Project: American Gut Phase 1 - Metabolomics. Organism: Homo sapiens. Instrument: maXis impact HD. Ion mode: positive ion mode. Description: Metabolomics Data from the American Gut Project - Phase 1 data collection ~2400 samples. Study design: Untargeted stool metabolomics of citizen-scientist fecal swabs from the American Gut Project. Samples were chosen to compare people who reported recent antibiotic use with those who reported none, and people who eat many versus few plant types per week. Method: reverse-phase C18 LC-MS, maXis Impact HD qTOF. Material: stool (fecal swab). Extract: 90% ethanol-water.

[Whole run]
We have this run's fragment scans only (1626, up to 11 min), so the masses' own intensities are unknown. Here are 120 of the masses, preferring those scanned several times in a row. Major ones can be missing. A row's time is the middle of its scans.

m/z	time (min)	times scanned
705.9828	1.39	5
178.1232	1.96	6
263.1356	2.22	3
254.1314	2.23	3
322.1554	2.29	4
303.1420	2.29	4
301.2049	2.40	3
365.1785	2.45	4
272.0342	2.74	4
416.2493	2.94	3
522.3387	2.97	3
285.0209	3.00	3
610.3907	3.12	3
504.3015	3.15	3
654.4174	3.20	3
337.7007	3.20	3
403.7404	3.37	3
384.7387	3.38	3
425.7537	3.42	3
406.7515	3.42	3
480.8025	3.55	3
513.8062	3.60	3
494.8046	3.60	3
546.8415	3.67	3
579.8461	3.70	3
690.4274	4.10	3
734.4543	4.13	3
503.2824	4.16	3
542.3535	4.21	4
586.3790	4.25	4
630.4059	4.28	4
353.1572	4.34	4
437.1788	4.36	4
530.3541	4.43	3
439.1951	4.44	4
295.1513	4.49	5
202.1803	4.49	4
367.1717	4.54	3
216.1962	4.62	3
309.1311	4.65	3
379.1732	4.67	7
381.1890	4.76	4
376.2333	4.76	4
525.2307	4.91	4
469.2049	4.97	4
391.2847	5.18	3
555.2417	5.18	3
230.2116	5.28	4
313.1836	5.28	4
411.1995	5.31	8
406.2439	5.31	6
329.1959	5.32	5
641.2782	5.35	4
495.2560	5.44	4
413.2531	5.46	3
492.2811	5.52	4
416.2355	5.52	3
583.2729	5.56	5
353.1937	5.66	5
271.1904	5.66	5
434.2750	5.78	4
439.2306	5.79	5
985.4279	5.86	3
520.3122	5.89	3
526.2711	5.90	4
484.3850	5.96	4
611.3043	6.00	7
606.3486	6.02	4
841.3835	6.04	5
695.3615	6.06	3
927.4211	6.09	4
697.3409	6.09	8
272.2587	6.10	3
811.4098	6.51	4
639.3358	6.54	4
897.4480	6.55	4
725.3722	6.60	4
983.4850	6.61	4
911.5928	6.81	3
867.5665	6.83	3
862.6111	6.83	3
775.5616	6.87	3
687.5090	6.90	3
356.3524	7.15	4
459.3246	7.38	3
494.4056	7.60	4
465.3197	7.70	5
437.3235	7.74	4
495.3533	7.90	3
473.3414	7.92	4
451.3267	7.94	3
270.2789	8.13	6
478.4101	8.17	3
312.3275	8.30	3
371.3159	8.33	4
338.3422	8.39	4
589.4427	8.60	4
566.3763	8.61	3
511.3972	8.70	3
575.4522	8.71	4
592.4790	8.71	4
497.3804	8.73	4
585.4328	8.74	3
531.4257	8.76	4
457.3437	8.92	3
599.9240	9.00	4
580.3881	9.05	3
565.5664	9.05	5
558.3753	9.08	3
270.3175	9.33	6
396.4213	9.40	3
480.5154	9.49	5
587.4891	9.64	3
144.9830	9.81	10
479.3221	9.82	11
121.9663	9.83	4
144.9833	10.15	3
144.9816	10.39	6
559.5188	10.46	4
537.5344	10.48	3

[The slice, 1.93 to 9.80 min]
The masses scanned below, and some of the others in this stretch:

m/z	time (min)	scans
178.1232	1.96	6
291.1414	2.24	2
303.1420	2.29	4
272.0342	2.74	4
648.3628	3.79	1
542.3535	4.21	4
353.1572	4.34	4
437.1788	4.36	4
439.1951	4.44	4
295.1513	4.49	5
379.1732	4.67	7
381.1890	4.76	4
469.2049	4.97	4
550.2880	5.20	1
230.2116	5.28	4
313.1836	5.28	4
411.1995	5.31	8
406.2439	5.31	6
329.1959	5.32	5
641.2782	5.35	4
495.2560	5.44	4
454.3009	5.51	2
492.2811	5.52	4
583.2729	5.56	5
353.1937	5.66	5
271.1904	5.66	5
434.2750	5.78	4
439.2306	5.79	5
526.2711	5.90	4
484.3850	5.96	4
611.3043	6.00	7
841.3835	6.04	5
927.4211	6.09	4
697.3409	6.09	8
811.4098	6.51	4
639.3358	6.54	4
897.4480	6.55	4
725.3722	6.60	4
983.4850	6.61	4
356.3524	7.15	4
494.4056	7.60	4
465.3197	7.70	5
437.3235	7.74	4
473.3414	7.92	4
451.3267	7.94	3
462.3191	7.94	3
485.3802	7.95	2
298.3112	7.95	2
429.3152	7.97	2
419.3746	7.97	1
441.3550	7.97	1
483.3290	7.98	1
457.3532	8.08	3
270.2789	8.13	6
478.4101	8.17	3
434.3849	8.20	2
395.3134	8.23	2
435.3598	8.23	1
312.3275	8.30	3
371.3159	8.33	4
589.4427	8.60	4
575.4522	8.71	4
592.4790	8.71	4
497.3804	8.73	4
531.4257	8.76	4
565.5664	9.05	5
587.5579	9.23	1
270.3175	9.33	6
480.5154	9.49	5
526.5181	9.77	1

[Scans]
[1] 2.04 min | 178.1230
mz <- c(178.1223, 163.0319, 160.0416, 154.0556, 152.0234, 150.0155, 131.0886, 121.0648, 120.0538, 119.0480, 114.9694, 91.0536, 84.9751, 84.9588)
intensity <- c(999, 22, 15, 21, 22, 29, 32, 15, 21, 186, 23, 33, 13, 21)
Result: Fragment formulas: 121.0648 C8H9O+, 119.0480 C8H7O+, 91.0536 C7H7+. Composition C11H16NO+; not identified further. Confidence 0.93.

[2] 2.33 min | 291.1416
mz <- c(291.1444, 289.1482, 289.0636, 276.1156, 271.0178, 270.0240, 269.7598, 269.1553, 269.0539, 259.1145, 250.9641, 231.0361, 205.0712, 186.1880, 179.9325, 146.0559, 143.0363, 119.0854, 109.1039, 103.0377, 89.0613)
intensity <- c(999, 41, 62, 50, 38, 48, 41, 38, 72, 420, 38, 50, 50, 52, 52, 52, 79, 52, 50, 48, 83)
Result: Precursor loses CH4O to 259.1145. Low-mass fragments fit 119.0854 C9H11+.

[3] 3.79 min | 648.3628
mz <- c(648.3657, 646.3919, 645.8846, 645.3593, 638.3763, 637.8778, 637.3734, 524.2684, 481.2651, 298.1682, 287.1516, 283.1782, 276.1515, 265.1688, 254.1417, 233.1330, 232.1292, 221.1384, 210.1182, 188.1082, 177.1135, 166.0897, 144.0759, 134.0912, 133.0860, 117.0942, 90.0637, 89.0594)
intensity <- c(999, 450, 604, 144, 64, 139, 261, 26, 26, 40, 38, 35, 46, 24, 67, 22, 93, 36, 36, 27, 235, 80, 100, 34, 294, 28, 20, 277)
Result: Low-mass fragments fit 144.0759 C5H10N3O2+, 89.0594 C4H9O2+. Commonly read as 89.0594 (polyethylene glycol unit), though other structures fit.

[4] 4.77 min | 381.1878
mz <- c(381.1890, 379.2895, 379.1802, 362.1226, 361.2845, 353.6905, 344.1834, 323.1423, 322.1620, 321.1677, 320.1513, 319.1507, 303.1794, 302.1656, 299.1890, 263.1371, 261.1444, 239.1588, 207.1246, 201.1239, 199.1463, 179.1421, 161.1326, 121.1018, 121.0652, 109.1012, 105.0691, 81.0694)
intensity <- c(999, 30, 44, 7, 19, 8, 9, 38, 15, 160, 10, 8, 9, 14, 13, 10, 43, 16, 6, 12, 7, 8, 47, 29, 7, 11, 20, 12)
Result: Peaks explained: 261.1444 C14H22NaO3+, 161.1326 C12H17+, 121.1018 C9H13+. Ion C18H30NaO7+, likely [M+Na]+ of C18H30O7; structure open. Confidence 0.90.
Ranked candidates for C18H30O7 [M+Na]+:
  2-[6-(2,4-diacetyloxybutyl)-3-methyloxan-2-yl]ethyl acetate, CC(=O)OCCC(CC1CCC(C)C(CCOC(C)=O)O1)OC(C)=O, p=17%
  other, p=83%

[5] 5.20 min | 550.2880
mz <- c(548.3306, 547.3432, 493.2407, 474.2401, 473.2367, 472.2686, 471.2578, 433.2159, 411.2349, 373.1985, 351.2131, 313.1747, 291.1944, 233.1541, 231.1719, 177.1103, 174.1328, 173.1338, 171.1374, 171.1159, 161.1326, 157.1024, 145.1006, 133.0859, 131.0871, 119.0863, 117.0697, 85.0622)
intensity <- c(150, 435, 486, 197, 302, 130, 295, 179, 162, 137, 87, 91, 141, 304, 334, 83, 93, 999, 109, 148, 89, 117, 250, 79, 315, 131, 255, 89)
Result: Best ion formula, uncertain: C25H44NO12+. A better scan would help confirm this.

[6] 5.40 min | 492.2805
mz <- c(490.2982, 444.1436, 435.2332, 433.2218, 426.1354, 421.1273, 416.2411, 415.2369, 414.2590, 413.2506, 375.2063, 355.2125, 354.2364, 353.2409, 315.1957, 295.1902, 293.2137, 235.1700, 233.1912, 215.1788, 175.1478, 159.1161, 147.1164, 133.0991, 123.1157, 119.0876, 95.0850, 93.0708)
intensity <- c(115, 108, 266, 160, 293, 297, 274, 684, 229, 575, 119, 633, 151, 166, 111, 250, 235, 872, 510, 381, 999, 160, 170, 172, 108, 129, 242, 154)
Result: Fragments: 235.1700 C15H23O2+, 175.1478 C13H19+. Composition C23H42NO10+; not identified further. Confidence 0.94.

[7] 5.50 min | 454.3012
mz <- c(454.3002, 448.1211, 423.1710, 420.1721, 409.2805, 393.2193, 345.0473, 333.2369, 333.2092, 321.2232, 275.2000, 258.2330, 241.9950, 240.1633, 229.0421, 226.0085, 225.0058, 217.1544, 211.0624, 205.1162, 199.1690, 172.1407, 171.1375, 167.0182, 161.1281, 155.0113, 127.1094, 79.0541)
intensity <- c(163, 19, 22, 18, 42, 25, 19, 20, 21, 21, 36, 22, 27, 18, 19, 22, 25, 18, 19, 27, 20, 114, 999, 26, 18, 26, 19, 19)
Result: Ion C21H44NO9+, likely [M+NH4]+ of C21H40O9; structure open. Confidence 0.93.
Ranked candidates for C21H40O9 [M+NH4]+:
  CCCCCCCC(=O)OCCOCCOCCOCCOCCOCC(=O)OC, p=26%
  CCCCCCCC(=O)OCCOCCOCCOCCOCCOCCC(=O)O, p=24%
  other, p=50%

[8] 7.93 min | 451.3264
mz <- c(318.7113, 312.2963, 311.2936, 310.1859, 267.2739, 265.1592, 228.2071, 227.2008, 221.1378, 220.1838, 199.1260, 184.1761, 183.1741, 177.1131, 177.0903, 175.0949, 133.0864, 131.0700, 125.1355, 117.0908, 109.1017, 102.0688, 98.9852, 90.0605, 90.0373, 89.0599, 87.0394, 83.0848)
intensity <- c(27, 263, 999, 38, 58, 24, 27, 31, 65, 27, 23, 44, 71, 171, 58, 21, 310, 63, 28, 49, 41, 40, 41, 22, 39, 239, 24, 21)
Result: Low-mass fragments fit 89.0599 C4H9O2+. Commonly read as 89.0599 (polyethylene glycol unit), though other structures fit. Candidate ion formulas, none certain: C23H47O8+, score 0.31.

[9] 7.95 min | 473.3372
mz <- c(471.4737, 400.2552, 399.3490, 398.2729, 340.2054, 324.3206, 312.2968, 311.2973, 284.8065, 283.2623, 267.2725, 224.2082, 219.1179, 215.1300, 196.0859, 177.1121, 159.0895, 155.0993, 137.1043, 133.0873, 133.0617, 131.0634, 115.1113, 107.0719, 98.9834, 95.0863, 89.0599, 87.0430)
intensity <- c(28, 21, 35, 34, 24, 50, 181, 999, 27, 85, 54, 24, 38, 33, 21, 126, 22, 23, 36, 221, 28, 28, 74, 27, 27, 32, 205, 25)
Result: Best ion formula, uncertain: C31H46NaO2+. A better scan would help confirm this.

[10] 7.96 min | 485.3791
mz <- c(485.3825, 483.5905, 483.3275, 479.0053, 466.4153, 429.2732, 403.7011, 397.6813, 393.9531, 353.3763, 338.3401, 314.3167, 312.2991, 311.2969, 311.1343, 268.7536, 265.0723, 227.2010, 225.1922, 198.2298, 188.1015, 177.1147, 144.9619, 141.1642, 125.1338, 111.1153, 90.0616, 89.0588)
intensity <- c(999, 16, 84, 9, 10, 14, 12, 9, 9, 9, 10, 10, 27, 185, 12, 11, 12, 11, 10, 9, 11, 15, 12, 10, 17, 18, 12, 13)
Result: Best ion formula, uncertain: C26H54NaO6+. Another ion of the same compound would help confirm this.

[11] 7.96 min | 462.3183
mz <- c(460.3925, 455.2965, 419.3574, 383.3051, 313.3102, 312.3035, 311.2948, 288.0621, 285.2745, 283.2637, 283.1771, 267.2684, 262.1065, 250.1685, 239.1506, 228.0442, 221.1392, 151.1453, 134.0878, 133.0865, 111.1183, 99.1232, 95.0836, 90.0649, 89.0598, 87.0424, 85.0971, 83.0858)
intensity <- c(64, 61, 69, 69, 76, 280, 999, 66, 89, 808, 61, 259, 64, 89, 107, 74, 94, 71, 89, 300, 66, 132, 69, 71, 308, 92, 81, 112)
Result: Best ion formula, uncertain: C27H44NO5+. A better scan would help confirm this. Confidence 0.75.

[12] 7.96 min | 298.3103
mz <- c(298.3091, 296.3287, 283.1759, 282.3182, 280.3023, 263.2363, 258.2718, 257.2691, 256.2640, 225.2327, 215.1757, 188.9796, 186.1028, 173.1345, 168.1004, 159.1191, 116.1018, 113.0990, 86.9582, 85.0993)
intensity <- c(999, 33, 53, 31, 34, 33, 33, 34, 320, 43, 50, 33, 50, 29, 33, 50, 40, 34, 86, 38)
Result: Precursor loses C3H6 to 256.2640. Ion C19H40NO+, likely [M+H]+ of C19H39NO; structure open.

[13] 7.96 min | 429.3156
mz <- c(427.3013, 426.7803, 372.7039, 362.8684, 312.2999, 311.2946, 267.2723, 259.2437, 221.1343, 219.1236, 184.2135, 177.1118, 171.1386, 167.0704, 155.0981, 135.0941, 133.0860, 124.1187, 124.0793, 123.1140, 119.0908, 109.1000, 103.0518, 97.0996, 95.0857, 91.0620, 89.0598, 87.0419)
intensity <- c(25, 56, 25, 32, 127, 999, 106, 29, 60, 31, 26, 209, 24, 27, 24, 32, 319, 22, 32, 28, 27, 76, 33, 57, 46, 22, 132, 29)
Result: Low-mass fragments fit 89.0598 C4H9O2+.

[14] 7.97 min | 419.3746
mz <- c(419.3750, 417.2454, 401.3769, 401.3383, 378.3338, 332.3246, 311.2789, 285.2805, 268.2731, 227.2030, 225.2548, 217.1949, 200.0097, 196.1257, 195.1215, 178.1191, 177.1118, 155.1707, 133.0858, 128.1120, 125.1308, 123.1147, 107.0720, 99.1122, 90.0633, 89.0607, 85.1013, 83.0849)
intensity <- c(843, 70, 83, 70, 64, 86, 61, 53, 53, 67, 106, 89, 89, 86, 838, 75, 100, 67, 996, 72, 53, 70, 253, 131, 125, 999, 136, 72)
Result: Composition C24H51O5+; not identified further. A better scan would help confirm this. Confidence 0.95.

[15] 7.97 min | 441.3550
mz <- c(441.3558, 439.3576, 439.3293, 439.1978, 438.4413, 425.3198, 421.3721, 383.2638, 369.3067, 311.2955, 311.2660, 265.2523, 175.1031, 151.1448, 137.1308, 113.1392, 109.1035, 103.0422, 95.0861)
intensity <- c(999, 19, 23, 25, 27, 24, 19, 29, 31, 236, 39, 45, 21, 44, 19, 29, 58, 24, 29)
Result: Best ion formula, uncertain: C26H49O5+. A better scan would help confirm this.

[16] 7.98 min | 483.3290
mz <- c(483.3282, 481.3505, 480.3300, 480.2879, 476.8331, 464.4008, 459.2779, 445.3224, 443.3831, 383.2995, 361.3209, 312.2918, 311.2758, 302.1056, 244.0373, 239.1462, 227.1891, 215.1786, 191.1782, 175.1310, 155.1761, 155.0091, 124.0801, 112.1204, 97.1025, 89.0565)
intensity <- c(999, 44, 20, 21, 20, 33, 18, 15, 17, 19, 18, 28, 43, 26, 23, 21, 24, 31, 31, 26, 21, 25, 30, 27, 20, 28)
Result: Best ion formula, uncertain: C25H48NaO7+. Another ion of the same compound would help confirm this.

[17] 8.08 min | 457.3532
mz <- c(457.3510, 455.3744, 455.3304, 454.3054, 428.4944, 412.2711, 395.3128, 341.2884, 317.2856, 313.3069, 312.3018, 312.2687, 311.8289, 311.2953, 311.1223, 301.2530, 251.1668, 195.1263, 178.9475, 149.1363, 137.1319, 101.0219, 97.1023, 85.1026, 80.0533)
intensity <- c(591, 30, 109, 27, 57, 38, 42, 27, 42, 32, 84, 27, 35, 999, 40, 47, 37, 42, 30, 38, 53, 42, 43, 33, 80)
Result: Precursor loses C6H10O4 to 311.2953. Best ion formula, uncertain: C26H49O6+. A better scan would help confirm this. Confidence 0.85.

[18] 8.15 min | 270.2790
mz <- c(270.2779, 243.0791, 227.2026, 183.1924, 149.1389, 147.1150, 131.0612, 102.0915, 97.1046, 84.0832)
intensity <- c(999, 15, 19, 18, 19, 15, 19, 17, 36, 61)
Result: Best ion formula, uncertain: C17H36NO+.

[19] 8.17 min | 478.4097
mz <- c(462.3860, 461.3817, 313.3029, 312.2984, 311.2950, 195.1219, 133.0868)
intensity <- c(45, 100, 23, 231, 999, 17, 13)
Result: Precursor loses NH3 to 461.3817. Composition C26H56NO6+; not identified further. Much of the strong signal is not assigned to this ion.

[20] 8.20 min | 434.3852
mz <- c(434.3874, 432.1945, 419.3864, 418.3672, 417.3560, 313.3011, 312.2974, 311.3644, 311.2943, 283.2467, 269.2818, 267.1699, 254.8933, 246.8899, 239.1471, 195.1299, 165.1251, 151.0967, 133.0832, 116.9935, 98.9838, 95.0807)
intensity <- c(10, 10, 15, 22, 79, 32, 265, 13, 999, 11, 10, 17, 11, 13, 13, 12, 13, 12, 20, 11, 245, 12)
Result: Composition C24H52NO5+; not identified further. Much of the strong signal is not assigned to this ion.

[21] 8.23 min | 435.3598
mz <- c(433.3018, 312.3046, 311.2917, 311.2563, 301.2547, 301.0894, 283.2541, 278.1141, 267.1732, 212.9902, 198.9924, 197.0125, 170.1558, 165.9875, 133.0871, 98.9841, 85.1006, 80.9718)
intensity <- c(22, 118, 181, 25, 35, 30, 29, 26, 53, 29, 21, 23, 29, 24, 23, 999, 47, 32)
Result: Tentatively Tris(2-ethylhexyl)phosphate, CCCCC(CC)COP(=O)(OCC(CC)CCCC)OCC(CC)CCCC or a related isomer (C24H51O4P, [M+H]+). Confidence 0.52. Class: Organic phosphoric acids and derivatives. A better scan would help confirm this.
Ranked candidates for C24H51O4P [M+H]+:
  Tris(2-ethylhexyl)phosphate, CCCCC(CC)COP(=O)(OCC(CC)CCCC)OCC(CC)CCCC, p=27%
  didodecyl hydrogen phosphate, CCCCCCCCCCCCOP(=O)(O)OCCCCCCCCCCCC, p=12%
  other, p=61%

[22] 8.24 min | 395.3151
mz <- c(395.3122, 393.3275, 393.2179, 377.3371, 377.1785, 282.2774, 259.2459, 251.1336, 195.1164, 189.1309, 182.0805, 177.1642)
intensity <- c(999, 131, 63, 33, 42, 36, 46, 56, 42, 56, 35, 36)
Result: Best ion formula, uncertain: C24H43O4+. A better scan would help confirm this.

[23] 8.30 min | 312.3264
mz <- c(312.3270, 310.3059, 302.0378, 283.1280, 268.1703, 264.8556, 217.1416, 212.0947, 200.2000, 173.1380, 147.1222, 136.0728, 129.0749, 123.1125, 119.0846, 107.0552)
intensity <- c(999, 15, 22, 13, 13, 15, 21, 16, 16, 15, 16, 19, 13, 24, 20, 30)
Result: Best ion formula, uncertain: C20H42NO+. A better scan would help confirm this.

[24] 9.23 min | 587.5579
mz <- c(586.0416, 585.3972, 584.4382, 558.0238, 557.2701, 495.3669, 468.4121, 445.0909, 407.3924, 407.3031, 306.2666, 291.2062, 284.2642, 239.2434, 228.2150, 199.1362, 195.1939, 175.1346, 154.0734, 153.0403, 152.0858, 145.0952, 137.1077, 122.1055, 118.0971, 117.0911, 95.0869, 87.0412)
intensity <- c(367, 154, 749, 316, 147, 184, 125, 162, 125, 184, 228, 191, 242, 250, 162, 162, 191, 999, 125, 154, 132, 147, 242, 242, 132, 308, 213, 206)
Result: Low-mass fragments fit 137.1077 C8H13N2+, 117.0911 C6H13O2+.

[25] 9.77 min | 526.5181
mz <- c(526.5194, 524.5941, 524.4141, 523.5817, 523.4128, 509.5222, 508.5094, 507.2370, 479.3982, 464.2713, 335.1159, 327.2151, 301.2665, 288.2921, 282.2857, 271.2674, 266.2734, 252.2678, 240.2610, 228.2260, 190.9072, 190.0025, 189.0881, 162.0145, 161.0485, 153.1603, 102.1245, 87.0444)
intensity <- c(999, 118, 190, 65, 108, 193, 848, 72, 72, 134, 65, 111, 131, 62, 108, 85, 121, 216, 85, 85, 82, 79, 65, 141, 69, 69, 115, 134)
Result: Assigned ions: 508.5094 C33H66NO2+, 252.2678 C17H34N+, 87.0444 C4H7O2+. Composition C33H68NO3+; not identified further.

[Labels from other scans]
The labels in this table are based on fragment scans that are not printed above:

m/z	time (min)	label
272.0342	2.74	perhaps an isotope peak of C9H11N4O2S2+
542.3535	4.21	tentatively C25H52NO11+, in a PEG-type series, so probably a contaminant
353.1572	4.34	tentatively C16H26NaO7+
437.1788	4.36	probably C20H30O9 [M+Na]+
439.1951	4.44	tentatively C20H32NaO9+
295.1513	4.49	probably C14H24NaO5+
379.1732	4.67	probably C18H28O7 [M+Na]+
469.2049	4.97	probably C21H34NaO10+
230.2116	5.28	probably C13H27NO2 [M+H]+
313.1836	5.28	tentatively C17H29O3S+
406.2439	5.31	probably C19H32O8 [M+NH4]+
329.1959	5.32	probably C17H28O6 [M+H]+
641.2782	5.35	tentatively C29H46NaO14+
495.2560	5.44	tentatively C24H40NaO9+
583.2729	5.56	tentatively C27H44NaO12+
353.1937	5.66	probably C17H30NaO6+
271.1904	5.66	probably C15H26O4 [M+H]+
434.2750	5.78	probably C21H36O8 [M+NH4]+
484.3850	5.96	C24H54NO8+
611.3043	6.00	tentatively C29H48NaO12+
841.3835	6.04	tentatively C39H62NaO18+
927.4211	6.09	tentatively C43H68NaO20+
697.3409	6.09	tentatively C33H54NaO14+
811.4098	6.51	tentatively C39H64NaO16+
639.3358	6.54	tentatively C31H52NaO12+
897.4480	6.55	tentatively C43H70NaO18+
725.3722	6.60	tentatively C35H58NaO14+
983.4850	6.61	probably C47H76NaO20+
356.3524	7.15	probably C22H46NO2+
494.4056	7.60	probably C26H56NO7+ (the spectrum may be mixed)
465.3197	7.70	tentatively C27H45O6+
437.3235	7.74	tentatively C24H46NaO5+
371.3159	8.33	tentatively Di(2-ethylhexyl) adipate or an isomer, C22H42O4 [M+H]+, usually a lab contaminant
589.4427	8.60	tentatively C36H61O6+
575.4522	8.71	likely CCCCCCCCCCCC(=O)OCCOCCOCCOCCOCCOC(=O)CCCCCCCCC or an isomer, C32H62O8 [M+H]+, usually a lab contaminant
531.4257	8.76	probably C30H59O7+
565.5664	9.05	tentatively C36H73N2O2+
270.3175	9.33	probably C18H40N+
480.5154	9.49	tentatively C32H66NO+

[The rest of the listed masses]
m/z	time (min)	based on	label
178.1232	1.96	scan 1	C11H16NO+
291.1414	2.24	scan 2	no label
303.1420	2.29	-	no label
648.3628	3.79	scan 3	no label
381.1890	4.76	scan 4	probably C18H30O7 [M+Na]+
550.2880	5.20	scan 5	tentatively C25H44NO12+
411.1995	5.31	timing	probably [M+Na]+ of the molecule that gives 406.2439 (C19H32O8)
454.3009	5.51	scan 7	probably C21H40O9 [M+NH4]+
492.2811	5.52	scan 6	C23H42NO10+
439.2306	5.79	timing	probably [M+Na]+ of the molecule that gives 434.2750 (C21H36O8)
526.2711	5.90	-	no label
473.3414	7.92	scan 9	tentatively C31H46NaO2+
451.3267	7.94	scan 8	no label
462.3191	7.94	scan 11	tentatively C27H44NO5+
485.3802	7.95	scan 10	tentatively C26H54NaO6+
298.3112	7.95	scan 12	probably C19H39NO [M+H]+
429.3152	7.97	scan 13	no label
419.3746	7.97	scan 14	probably C24H51O5+
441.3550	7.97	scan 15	tentatively C26H49O5+
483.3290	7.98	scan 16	tentatively C25H48NaO7+
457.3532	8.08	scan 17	tentatively C26H49O6+
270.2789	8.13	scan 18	tentatively C17H36NO+
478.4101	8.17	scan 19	probably C26H56NO6+ (the spectrum may be mixed)
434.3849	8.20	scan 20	probably C24H52NO5+ (the spectrum may be mixed)
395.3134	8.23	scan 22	tentatively C24H43O4+
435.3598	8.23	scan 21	tentatively Tris(2-ethylhexyl)phosphate or an isomer, C24H51O4P [M+H]+, usually a lab contaminant
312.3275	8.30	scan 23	tentatively C20H42NO+
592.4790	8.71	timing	probably [M+NH4]+ of the molecule that gives 575.4522 (C32H62O8), usually a lab contaminant
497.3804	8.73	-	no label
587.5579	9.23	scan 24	no label
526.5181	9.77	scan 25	probably C33H68NO3+

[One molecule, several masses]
- At 5.31 min, 2 masses probably come from one molecule, C19H32O8: 406.2439 [M+NH4]+ and 411.1995 [M+Na]+.
- At 5.78 min, 2 masses probably come from one molecule, C21H36O8: 434.2750 [M+NH4]+ and 439.2306 [M+Na]+.
- At 8.71 min, 2 masses probably come from one molecule, likely CCCCCCCCCCCC(=O)OCCOCCOCCOCCOCCOC(=O)CCCCCCCCC or an isomer (C32H62O8), usually a lab contaminant: 575.4522 [M+H]+ and 592.4790 [M+NH4]+.